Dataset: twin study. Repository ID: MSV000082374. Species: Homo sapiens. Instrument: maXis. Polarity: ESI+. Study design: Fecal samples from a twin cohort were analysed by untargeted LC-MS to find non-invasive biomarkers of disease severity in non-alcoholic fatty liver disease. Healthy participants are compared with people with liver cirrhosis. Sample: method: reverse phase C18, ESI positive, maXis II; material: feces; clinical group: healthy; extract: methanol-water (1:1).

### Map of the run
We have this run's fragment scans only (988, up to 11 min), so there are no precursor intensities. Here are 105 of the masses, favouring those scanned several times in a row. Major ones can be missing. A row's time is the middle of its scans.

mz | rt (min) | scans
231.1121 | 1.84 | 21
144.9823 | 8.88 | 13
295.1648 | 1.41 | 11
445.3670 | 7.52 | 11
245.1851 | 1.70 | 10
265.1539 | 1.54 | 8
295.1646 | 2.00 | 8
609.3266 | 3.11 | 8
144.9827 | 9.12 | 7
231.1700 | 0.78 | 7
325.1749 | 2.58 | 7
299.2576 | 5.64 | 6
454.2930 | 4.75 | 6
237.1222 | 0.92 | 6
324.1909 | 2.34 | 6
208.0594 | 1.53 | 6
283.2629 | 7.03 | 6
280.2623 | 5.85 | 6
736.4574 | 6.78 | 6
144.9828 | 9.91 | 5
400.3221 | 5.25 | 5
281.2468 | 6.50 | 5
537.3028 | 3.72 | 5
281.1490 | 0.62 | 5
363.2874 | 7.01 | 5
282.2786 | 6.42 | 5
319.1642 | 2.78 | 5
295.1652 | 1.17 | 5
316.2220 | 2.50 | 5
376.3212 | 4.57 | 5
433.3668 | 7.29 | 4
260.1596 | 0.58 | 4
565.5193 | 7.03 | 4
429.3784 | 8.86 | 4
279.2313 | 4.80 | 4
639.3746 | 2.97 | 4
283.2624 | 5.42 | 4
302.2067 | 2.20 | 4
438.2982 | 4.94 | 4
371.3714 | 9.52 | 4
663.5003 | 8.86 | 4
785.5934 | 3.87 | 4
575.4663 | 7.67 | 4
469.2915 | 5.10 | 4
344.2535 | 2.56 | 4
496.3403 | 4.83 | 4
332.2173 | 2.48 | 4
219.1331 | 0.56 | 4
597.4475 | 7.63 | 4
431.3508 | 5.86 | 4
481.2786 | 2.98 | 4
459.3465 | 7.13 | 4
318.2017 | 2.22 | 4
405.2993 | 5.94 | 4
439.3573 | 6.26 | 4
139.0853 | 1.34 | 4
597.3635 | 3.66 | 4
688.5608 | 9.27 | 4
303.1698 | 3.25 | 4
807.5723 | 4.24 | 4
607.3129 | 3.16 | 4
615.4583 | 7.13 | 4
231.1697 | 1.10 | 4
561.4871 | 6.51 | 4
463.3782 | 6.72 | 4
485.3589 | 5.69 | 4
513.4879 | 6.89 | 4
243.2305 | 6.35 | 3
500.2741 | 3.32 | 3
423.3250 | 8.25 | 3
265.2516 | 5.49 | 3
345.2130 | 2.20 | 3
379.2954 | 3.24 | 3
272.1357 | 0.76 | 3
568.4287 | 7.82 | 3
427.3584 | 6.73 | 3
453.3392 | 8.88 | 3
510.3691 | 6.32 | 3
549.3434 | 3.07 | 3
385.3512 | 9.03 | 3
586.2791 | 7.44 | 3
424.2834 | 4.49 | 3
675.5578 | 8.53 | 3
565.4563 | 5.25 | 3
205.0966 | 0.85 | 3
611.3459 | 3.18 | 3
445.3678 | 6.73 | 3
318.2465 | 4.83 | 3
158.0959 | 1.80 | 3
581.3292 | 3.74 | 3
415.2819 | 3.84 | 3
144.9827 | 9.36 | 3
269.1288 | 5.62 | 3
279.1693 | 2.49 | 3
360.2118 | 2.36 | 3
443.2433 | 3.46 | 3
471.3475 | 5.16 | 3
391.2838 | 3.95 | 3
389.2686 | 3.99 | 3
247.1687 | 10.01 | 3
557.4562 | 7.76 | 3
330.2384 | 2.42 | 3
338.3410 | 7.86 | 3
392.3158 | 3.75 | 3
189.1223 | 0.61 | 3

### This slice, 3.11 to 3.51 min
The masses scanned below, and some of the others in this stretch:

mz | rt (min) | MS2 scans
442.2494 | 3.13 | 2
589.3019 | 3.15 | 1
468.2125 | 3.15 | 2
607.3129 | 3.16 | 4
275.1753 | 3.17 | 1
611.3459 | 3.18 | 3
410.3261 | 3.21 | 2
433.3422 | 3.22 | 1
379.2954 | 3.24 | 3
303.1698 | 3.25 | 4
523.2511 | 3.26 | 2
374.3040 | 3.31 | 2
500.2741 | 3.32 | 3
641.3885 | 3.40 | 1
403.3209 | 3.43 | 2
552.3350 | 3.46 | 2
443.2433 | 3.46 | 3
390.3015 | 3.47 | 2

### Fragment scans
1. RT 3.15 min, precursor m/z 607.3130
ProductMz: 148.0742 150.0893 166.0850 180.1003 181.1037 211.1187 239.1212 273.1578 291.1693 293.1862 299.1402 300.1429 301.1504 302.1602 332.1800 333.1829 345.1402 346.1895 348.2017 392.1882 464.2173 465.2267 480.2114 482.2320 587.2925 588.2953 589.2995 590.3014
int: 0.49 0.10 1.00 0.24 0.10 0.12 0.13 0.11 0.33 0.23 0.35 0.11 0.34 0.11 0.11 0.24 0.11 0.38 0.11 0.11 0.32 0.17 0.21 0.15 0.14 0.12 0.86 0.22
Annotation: Ion formula probably C33H43N4O7+. (p = 0.86). Likely class: Tetrapyrroles and derivatives. A better scan would help confirm this.
Peaks: 148.0742 C9H10NO+ | 150.0893 C9H12NO+ | 166.0850 C9H12NO2+ | 180.1003 C10H14NO2+ | 239.1212 C8H19N2O6+ | 273.1578 C16H21N2O2+ | 291.1693 C16H23N2O3+ | 299.1402 C22H19O+ | 332.1800 C14H26N3O6+ | 333.1829 C23H25O2+ | 346.1895 C22H24N3O+ | 482.2320 C31H32NO4+ | 589.2995 C33H41N4O6+ loss of H2O

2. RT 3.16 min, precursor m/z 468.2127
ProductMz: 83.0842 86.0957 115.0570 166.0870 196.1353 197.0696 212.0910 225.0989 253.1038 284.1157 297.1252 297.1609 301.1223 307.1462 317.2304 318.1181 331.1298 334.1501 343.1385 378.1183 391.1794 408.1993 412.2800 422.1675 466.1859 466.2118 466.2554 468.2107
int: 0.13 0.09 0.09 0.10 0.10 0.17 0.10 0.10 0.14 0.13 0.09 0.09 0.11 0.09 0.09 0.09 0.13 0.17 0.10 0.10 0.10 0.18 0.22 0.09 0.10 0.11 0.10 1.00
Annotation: Ion formula probably C25H30N3O6+. A better scan would help confirm this. (p = 0.76).
Peaks: 83.0842 C6H11+ | 86.0957 C5H12N+ | 197.0696 C12H9N2O+ | 212.0910 C10H14NO4+ | 225.0989 C14H13N2O+ | 297.1252 C22H17O+ | 297.1609 C23H21+ loss of C2H9N3O6 | 301.1223 C21H17O2+ loss of C4H13N3O4 | 307.1462 C24H19+ | 331.1298 C22H19O3+ loss of C3H11N3O3 | 422.1675 C23H24N3O5+ loss of C2H6O | 468.2107 precursor

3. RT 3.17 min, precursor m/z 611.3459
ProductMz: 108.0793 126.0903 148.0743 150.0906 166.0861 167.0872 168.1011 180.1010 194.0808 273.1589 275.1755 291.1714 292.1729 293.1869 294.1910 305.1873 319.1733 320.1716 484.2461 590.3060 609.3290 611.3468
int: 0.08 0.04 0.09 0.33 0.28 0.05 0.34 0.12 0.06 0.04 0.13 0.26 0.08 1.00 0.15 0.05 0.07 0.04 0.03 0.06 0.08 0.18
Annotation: Likely formula C33H46N4O7 ([M+H]+, ion C33H47N4O7+). (p = 0.81).
Peaks: 108.0793 C7H10N+ | 148.0743 C9H10NO+ | 150.0906 C9H12NO+ | 166.0861 C9H12NO2+ | 168.1011 C9H14NO2+ | 180.1010 C10H14NO2+ | 194.0808 C10H12NO3+ | 273.1589 C16H21N2O2+ | 291.1714 C21H23O+ | 293.1869 C21H25O+ | 305.1873 C22H25O+ | 611.3468 precursor

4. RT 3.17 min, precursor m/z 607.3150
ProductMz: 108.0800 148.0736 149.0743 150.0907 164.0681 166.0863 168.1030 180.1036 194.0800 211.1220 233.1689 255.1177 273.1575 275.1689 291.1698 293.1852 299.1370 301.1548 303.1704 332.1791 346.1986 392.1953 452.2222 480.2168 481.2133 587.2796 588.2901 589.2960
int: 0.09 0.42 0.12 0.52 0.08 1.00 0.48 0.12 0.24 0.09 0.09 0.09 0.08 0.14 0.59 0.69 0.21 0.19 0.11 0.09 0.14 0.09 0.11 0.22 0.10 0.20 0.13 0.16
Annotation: Likely formula C33H42N4O7 ([M+H]+, ion C33H43N4O7+). (p = 0.72).
Peaks: 108.0800 C7H10N+ | 148.0736 C9H10NO+ | 150.0907 C9H12NO+ | 166.0863 C9H12NO2+ | 194.0800 C10H12NO3+ | 211.1220 C14H15N2+ | 255.1177 C8H19N2O7+ | 273.1575 C16H21N2O2+ | 275.1689 C11H23N4O4+ | 291.1698 C16H23N2O3+ | 293.1852 C16H25N2O3+ | 299.1370 C17H19N2O3+ | 332.1791 C14H26N3O6+ | 346.1986 C20H28NO4+ | 392.1953 C23H26N3O3+ | 480.2168 C31H30NO4+ | 589.2960 C33H41N4O6+ loss of H2O

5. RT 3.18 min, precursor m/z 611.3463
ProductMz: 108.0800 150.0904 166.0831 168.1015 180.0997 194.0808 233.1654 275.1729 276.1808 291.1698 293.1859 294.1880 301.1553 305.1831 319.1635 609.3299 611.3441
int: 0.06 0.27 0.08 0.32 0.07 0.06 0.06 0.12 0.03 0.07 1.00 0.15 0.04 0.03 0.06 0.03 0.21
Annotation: Likely formula C33H46N4O7 ([M+H]+, ion C33H47N4O7+). (p = 0.82). Likely class: Tetrapyrroles and derivatives.
Peaks: 108.0800 C7H10N+ | 150.0904 C9H12NO+ | 168.1015 C9H14NO2+ | 180.0997 C10H14NO2+ | 194.0808 C10H12NO3+ | 275.1729 C16H23N2O2+ | 319.1635 C17H23N2O4+ | 611.3441 precursor

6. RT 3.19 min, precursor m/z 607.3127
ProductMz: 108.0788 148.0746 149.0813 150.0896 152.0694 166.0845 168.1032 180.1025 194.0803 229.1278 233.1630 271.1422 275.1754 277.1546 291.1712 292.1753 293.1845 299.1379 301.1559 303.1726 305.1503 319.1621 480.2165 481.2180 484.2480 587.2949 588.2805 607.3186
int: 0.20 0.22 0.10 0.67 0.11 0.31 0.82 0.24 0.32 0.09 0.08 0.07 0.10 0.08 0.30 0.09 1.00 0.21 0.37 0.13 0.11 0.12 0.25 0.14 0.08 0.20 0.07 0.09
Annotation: Likely formula C33H42N4O7 ([M+H]+, ion C33H43N4O7+). (p = 0.70).
Peaks: 108.0788 C7H10N+ | 148.0746 C9H10NO+ | 149.0813 C7H9N4+ | 150.0896 C9H12NO+ | 152.0694 C8H10NO2+ | 166.0845 C9H12NO2+ | 194.0803 C10H12NO3+ | 229.1278 C9H17N4O3+ | 233.1630 C14H21N2O+ | 271.1422 C16H19N2O2+ | 291.1712 C21H23O+ | 293.1845 C16H25N2O3+ | 299.1379 C17H19N2O3+ | 301.1559 C22H21O+ | 303.1726 C22H23O+ | 305.1503 C21H21O2+ | 319.1621 C17H23N2O4+ | 480.2165 C31H30NO4+ | 481.2180 C28H33O7+ loss of C5H10N4 | 484.2480 C31H34NO4+ loss of C2H9N3O3

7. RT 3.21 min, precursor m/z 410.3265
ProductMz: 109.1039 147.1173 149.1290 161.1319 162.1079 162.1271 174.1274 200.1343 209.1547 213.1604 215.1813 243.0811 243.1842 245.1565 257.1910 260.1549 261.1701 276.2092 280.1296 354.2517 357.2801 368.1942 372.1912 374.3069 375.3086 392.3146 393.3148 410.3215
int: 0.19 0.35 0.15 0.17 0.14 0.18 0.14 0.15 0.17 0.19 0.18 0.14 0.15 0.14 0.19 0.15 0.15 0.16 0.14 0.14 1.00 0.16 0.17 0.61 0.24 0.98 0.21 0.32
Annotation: Ion formula probably C24H44NO4+.

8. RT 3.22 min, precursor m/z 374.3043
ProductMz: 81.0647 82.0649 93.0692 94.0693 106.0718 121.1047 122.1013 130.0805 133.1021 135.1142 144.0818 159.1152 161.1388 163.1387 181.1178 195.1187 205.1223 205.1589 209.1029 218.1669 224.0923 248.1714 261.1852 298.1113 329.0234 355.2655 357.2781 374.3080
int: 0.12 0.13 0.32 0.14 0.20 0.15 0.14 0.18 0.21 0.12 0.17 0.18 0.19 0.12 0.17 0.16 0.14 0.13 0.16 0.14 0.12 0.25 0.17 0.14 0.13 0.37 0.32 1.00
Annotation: Losses from the precursor: NH3 to 357.2781. By mass alone: 161.1388 C6H17N4O+, 93.0692 C7H9+, 82.0649 C5H8N+.

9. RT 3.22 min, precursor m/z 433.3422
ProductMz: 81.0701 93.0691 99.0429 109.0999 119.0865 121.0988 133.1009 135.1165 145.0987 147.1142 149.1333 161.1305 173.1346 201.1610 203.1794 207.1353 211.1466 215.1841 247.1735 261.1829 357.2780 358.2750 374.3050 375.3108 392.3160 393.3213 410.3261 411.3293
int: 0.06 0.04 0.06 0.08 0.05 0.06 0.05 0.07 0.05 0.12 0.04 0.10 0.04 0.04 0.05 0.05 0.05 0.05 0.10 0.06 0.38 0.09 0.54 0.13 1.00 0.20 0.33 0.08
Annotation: By mass alone: 135.1165 C10H15+, 81.0701 C6H9+. Candidate ion formulas, none certain: C26H45N2O3+ 0.15.

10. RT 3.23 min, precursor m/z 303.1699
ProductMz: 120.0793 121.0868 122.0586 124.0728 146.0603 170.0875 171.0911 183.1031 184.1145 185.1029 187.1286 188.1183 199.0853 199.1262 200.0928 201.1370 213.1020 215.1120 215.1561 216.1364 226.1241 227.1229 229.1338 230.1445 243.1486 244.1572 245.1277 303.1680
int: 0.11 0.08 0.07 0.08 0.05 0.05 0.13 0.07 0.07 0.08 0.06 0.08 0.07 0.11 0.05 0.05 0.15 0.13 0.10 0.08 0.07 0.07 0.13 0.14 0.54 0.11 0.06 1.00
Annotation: Ion formula probably C17H23N2O3+. Possibly formed in the source. (p = 0.62).
Peaks: 120.0793 C8H10N+ loss of C9H13NO3 | 122.0586 C7H8NO+ loss of C10H15NO2 | 146.0603 C9H8NO+ loss of C8H15NO2 | 171.0911 C11H11N2+ loss of C6H12O3 | 199.0853 C12H11N2O+ loss of C5H12O2 | 201.1370 C13H17N2+ loss of C4H6O3 | 213.1020 C13H13N2O+ loss of C4H10O2 | 216.1364 C14H18NO+ loss of C3H5NO2 | 229.1338 C14H17N2O+ loss of C3H6O2 | 243.1486 C15H19N2O+ loss of C2H4O2 | 245.1277 C14H17N2O2+ loss of C3H6O | 303.1680 precursor

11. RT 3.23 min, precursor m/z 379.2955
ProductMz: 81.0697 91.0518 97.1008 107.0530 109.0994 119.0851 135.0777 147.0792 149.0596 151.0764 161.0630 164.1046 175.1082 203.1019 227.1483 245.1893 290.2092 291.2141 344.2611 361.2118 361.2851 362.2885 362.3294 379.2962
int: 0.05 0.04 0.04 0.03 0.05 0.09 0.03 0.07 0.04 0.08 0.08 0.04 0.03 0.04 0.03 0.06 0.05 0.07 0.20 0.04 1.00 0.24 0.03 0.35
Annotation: Ion formula probably C22H39N2O3+. A better scan would help confirm this. (p = 0.77).
Peaks: 81.0697 C6H9+ | 109.0994 C8H13+ | 119.0851 C9H11+ | 147.0792 C10H11O+ | 149.0596 C9H9O2+ | 164.1046 C10H14NO+ | 245.1893 C17H25O+ loss of C5H14N2O2 | 290.2092 C18H28NO2+ loss of C4H11NO | 361.2851 C22H37N2O2+ loss of H2O | 379.2962 precursor

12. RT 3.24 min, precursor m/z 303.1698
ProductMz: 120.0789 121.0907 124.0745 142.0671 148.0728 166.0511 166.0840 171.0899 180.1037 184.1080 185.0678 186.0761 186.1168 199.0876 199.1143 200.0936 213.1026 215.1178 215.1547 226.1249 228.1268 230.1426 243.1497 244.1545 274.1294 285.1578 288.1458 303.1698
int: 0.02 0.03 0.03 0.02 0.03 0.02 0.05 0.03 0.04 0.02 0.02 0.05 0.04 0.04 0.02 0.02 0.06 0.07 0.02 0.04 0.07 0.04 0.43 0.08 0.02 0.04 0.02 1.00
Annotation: Ion formula probably C17H23N2O3+. A better scan would help confirm this.

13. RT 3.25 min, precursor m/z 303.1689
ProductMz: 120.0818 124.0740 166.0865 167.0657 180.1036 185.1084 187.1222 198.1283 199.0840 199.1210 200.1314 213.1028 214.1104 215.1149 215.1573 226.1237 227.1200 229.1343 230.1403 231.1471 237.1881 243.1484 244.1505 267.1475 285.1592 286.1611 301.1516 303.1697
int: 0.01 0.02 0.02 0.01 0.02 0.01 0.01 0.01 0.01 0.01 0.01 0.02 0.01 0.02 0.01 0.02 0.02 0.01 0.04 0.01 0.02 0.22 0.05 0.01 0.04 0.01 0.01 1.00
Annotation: Likely formula C17H22N2O3 ([M+H]+, ion C17H23N2O3+). (p = 0.92).
Candidates for C17H22N2O3 [M+H]+, with the chance of each: CCC1=C(C)C(=O)NC1=Cc1[nH]c(C)c(CCC(=O)O)c1C, p=13% | CCC1=C(CC)C(=Cc2[nH]cc(CCC(=O)O)c2C)NC1=O, p=3% | CCC1=C(C)C(=O)NC1=Cc1[nH]c(C)c(CC(=O)OC)c1C, p=3% | other, p=81%
Peaks: 124.0740 C7H10NO+ loss of C10H13NO2 | 166.0865 C9H12NO2+ loss of C8H11NO | 187.1222 C12H15N2+ loss of C5H8O3 | 199.0840 C12H11N2O+ loss of C5H12O2 | 199.1210 C13H15N2+ loss of C4H8O3 | 215.1149 C13H15N2O+ loss of C4H8O2 | 243.1484 C15H19N2O+ loss of C2H4O2 | 267.1475 C17H19N2O+ loss of 2 H2O | 285.1592 C17H21N2O2+ loss of H2O | 303.1697 precursor

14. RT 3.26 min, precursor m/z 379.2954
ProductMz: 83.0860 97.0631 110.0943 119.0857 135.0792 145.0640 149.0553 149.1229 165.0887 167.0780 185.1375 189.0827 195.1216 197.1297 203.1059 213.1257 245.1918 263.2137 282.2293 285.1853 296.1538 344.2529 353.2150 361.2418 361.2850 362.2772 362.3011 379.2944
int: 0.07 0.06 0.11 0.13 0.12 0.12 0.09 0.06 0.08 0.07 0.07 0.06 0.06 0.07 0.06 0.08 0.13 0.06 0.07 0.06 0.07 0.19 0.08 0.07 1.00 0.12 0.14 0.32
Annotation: Ion formula probably C22H39N2O3+. A better scan would help confirm this. (p = 0.75).
Peaks: 83.0860 C6H11+ | 97.0631 C6H9O+ | 110.0943 C7H12N+ | 119.0857 C9H11+ | 135.0792 C9H11O+ | 145.0640 C10H9O+ | 165.0887 C10H13O2+ | 197.1297 C15H17+ | 203.1059 C13H15O2+ | 361.2850 C22H37N2O2+ loss of H2O | 379.2944 precursor

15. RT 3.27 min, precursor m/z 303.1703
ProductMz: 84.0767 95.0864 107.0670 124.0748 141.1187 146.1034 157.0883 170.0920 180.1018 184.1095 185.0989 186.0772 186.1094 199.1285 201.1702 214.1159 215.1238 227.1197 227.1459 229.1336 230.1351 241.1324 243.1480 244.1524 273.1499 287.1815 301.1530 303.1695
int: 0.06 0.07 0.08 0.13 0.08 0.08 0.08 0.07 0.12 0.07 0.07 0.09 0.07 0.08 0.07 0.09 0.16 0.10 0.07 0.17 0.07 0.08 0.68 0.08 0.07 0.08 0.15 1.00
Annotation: Likely formula C17H22N2O3 ([M+H]+, ion C17H23N2O3+). A better scan would help confirm this. (p = 0.74).
Peaks: 124.0748 C7H10NO+ loss of C10H13NO2 | 180.1018 C10H14NO2+ loss of C7H9NO | 184.1095 C13H14N+ loss of C4H9NO3 | 229.1336 C14H17N2O+ loss of C3H6O2 | 241.1324 C15H17N2O+ loss of C2H6O2 | 243.1480 C15H19N2O+ loss of C2H4O2 | 303.1695 precursor

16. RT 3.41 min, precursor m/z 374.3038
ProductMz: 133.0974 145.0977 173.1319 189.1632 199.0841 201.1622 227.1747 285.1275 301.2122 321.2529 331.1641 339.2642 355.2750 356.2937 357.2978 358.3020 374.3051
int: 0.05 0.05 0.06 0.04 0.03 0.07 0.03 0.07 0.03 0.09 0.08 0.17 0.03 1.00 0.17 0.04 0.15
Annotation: Ion formula C24H40NO2+; adduct and structure open. (p = 0.93).
Peaks: 173.1319 C13H17+ | 201.1622 C15H21+ loss of C9H19NO2 | 321.2529 C24H33+ loss of 2 H2O + NH3 | 339.2642 C24H35O+ loss of H2O + NH3 | 356.2937 C24H38NO+ loss of H2O | 374.3051 precursor

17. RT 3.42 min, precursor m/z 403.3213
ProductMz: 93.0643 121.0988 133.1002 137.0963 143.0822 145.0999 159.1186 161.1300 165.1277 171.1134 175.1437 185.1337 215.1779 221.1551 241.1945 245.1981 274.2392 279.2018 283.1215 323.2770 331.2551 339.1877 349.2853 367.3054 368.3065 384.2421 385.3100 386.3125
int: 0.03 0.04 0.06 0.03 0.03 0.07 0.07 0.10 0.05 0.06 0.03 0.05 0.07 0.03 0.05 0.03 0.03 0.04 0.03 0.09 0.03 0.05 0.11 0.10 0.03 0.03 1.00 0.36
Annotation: Likely formula C26H42O3 ([M+H]+, ion C26H43O3+). (p = 0.76).
Peaks: 133.1002 C10H13+ | 145.0999 C11H13+ | 161.1300 C12H17+ | 215.1779 C16H23+ loss of C10H20O3 | 241.1945 C18H25+ loss of C8H18O3 | 349.2853 C26H37+ loss of 3 H2O | 385.3100 C26H41O2+ loss of H2O

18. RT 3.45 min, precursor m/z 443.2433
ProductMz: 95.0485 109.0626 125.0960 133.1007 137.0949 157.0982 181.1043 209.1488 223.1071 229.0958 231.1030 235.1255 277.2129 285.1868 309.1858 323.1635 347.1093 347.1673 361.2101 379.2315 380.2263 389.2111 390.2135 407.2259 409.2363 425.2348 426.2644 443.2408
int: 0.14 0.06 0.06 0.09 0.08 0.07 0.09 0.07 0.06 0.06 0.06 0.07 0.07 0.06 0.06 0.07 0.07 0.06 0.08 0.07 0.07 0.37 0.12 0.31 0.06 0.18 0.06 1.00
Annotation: Ion formula probably C26H35O6+. A better scan would help confirm this.

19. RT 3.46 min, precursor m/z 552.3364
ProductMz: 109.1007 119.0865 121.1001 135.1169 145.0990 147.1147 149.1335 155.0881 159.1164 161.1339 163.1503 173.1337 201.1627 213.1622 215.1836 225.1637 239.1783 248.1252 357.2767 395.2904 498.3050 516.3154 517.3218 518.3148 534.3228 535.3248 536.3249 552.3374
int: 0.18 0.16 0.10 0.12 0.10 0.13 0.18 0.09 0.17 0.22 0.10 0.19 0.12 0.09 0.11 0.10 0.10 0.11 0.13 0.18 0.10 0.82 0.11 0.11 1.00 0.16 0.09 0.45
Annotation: Ion formula probably C30H50NO6S+. A better scan would help confirm this. (p = 0.71).
Peaks: 109.1007 C8H13+ | 121.1001 C9H13+ | 135.1169 C10H15+ | 145.0990 C11H13+ | 147.1147 C11H15+ | 155.0881 C9H15S+ | 159.1164 C12H15+ | 161.1339 C9H21S+ | 173.1337 C10H21S+ | 201.1627 C15H21+ | 213.1622 C16H21+ | 239.1783 C18H23+ | 248.1252 C14H18NO3+ | 395.2904 C27H39O2+ | 534.3228 C30H48NO5S+ loss of H2O | 552.3374 precursor

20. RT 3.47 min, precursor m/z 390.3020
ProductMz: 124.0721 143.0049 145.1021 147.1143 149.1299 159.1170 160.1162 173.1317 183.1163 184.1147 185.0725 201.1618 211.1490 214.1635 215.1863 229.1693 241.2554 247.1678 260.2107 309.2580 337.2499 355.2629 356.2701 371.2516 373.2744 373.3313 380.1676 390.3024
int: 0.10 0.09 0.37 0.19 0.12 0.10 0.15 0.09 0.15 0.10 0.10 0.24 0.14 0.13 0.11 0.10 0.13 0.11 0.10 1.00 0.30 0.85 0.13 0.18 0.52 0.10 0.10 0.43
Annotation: Ion formula probably C21H44NO3S+. (p = 0.55).
Peaks: 159.1170 C12H15+ | 173.1317 C13H17+ | 184.1147 C10H18NS+ | 201.1618 C15H21+ | 211.1490 C13H23S+ | 309.2580 C20H37S+ | 355.2629 C21H39O2S+ loss of H2O + NH3 | 373.2744 C21H41O3S+ loss of NH3 | 390.3024 precursor

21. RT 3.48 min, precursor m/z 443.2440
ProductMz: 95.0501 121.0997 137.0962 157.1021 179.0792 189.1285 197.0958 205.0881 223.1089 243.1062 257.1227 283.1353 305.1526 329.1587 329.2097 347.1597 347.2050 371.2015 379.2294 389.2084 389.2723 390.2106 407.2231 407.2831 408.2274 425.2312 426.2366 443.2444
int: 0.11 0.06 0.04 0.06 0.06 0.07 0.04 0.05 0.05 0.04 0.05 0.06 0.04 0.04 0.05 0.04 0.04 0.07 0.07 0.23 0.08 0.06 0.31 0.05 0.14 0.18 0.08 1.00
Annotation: Losses from the precursor: H2O to 425.2312, 2 H2O to 407.2231, CH2O2 + H2O to 379.2294. By mass alone: 137.0962 C9H13O+.

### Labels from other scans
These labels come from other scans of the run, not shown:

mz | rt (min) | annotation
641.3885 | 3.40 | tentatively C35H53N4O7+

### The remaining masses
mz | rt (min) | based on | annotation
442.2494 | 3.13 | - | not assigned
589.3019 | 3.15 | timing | probably [M+H-H2O]+ of the molecule that gives 607.3129 (C33H42N4O7)
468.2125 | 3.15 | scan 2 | tentatively C25H30N3O6+
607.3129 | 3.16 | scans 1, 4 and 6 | probably C33H42N4O7 [M+H]+
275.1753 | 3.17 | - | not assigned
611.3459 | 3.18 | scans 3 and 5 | probably C33H46N4O7 [M+H]+
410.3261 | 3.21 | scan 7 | tentatively C24H44NO4+
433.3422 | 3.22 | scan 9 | not assigned
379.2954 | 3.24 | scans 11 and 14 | tentatively C22H39N2O3+
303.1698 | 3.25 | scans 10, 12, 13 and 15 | probably C17H22N2O3 [M+H]+
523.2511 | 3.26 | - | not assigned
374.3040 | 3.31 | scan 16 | C24H40NO2+
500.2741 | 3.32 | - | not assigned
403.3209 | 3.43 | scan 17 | probably C26H42O3 [M+H]+
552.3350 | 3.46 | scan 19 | tentatively C30H50NO6S+
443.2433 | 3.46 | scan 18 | tentatively C26H35O6+
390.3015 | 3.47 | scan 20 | tentatively C21H44NO3S+

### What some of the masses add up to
- At 3.16 min, 2 masses probably come from one molecule, C33H42N4O7: 607.3129 [M+H]+ and 589.3019 [M+H-H2O]+.